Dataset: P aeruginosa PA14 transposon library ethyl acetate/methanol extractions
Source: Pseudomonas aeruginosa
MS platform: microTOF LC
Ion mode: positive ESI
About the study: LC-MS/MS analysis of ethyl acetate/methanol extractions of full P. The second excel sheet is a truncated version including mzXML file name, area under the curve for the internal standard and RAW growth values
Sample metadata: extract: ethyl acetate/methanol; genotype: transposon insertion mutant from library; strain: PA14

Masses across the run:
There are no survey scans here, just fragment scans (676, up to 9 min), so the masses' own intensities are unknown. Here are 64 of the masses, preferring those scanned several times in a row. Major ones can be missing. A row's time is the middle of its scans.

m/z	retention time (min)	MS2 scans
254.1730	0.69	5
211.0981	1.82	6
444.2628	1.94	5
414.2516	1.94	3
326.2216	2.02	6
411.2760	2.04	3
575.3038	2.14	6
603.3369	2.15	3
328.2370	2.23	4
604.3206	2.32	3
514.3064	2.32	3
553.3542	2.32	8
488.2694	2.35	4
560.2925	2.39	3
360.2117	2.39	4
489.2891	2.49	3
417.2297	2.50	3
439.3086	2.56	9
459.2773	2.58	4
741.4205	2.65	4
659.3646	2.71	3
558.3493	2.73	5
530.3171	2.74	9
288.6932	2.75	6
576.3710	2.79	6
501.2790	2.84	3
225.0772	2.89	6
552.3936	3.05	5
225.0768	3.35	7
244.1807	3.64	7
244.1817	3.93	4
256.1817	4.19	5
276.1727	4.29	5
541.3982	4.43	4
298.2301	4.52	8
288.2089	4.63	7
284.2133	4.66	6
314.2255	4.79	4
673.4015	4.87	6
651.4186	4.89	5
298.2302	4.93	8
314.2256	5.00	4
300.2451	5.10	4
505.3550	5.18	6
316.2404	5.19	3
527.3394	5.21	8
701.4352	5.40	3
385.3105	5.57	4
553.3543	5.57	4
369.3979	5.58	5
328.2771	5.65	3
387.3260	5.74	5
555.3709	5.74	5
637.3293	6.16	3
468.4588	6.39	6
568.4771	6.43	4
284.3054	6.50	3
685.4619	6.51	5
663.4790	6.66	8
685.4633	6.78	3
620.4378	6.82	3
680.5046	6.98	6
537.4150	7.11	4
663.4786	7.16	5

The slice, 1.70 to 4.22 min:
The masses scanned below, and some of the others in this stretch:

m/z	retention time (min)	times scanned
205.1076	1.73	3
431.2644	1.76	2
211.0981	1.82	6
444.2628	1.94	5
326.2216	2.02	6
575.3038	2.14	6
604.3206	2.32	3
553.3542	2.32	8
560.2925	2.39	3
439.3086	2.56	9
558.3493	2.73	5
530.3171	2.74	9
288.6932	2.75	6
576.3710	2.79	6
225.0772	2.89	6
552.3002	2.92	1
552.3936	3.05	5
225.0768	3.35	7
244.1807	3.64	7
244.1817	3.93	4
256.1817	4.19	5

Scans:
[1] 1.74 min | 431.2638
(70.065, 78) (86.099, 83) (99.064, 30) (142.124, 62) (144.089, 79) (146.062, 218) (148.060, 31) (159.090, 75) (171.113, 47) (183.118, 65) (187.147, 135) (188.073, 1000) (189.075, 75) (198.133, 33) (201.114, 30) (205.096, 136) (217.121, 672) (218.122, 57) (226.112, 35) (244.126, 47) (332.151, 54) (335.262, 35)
Ion formula probably C18H35N6O6+. Another ion of the same compound would help confirm this.
Fragment ions: m/z 244.126 C5H18N5O6+ (loss of C13H17N) | m/z 187.147 C14H19+ | m/z 183.118 C14H15+ | m/z 171.113 C8H15N2O2+ | m/z 159.090 C10H11N2+ | m/z 146.062 C9H8NO+ | m/z 142.124 C8H16NO+ | m/z 70.065 C4H8N+

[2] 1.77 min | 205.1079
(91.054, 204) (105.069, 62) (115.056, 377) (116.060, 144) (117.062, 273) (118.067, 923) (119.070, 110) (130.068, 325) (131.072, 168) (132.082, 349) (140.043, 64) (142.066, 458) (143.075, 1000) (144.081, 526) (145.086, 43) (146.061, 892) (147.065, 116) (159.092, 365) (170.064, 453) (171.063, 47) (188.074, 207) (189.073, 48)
Reads as calcium adduct ion (CaC6H19N3O2+).

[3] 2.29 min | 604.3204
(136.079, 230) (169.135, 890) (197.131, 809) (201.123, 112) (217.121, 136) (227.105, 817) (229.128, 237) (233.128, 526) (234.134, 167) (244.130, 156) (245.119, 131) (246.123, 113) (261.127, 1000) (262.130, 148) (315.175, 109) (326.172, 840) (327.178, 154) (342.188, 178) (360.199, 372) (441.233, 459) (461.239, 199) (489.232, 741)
Tentatively CC(C)C(N)C(=O)N1CCCC1C(=O)NC(Cc1ccc(O)cc1)C(=O)N1CCCC1C(=O)NC(CCC(N)=O)C(=O)O or a related isomer (C29H42N6O8, [M+H]+). The selected precursor is its M+1 isotope peak.

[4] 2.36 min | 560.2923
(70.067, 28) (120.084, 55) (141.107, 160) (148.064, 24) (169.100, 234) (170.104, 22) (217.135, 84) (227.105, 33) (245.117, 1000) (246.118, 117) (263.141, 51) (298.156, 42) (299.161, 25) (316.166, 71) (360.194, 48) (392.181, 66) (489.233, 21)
Ion C24H42N5O10+, likely [M+H]+ of C24H41N5O10; structure open. Likely class: Polypeptides. A better scan would help confirm this.
Candidates for C24H41N5O10 [M+H]+, with the chance of each: CCC(C)C(NC(=O)C(CCC(=O)O)NC(=O)C(N)C(C)O)C(=O)N1CCCC1C(=O)NC(C(=O)O)C(C)O (in silico): 0.09 | CC(C)CC(NC(=O)C(CCC(=O)O)NC(=O)C(N)C(C)O)C(=O)N1CCCC1C(=O)NC(C(=O)O)C(C)O (in silico): 0.05 | none of these: 0.86
Fragment ions: m/z 392.181 C14H26N5O8+ (loss of C10H16O2) | m/z 245.117 C15H17O3+ | m/z 217.135 C13H17N2O+ | m/z 169.100 C13H13+

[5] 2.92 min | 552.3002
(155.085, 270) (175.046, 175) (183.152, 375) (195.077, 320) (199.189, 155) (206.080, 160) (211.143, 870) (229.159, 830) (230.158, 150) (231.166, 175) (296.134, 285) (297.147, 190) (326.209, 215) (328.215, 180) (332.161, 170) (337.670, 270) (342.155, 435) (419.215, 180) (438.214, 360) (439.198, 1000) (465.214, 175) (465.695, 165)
Ion formula probably C26H42N5O8+. This spectrum alone may not be enough to confirm it.
Fragment ions: m/z 439.198 C23H27N4O5+ | m/z 342.155 C16H24NO7+ | m/z 332.161 C17H22N3O4+ | m/z 229.159 C16H21O+ | m/z 211.143 C11H19N2O2+ | m/z 199.189 C10H23N4+ | m/z 195.077 C9H11N2O3+ | m/z 175.046 C4H7N4O4+ | m/z 155.085 C12H11+

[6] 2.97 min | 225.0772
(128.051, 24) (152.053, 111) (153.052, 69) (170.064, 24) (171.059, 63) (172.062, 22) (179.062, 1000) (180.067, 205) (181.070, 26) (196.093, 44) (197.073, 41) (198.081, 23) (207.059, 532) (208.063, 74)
Ion formula probably C12H9N4O+. Some main peaks are unassigned, so the spectrum may be mixed.

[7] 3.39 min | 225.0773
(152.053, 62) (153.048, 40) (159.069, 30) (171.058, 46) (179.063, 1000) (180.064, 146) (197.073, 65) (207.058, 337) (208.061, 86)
Ion formula probably C12H9N4O+. Some main peaks are unassigned, so the spectrum may be mixed.

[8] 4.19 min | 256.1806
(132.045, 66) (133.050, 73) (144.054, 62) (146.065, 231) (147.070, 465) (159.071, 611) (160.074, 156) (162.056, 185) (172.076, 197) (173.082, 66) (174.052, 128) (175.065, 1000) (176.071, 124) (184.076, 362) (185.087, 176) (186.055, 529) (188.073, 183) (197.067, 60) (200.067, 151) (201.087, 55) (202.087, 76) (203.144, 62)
Reads as calcium adduct ion (CaC12H28N2O+). A better scan would help confirm this.

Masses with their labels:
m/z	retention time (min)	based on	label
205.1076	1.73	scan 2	probably a calcium adduct ion
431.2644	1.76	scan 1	tentatively C18H35N6O6+
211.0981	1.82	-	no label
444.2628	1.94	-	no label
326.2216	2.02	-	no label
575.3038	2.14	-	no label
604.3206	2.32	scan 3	perhaps an isotope peak of C29H43N6O8+
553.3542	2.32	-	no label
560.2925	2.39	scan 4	probably C24H41N5O10 [M+H]+
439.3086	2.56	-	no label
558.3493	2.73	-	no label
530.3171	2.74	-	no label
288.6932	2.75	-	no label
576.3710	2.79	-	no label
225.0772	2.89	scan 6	tentatively C12H9N4O+ (the spectrum may be mixed)
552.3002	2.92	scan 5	tentatively C26H42N5O8+
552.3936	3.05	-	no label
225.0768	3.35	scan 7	tentatively C12H9N4O+ (the spectrum may be mixed)
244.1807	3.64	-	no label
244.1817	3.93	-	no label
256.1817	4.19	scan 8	probably a calcium adduct ion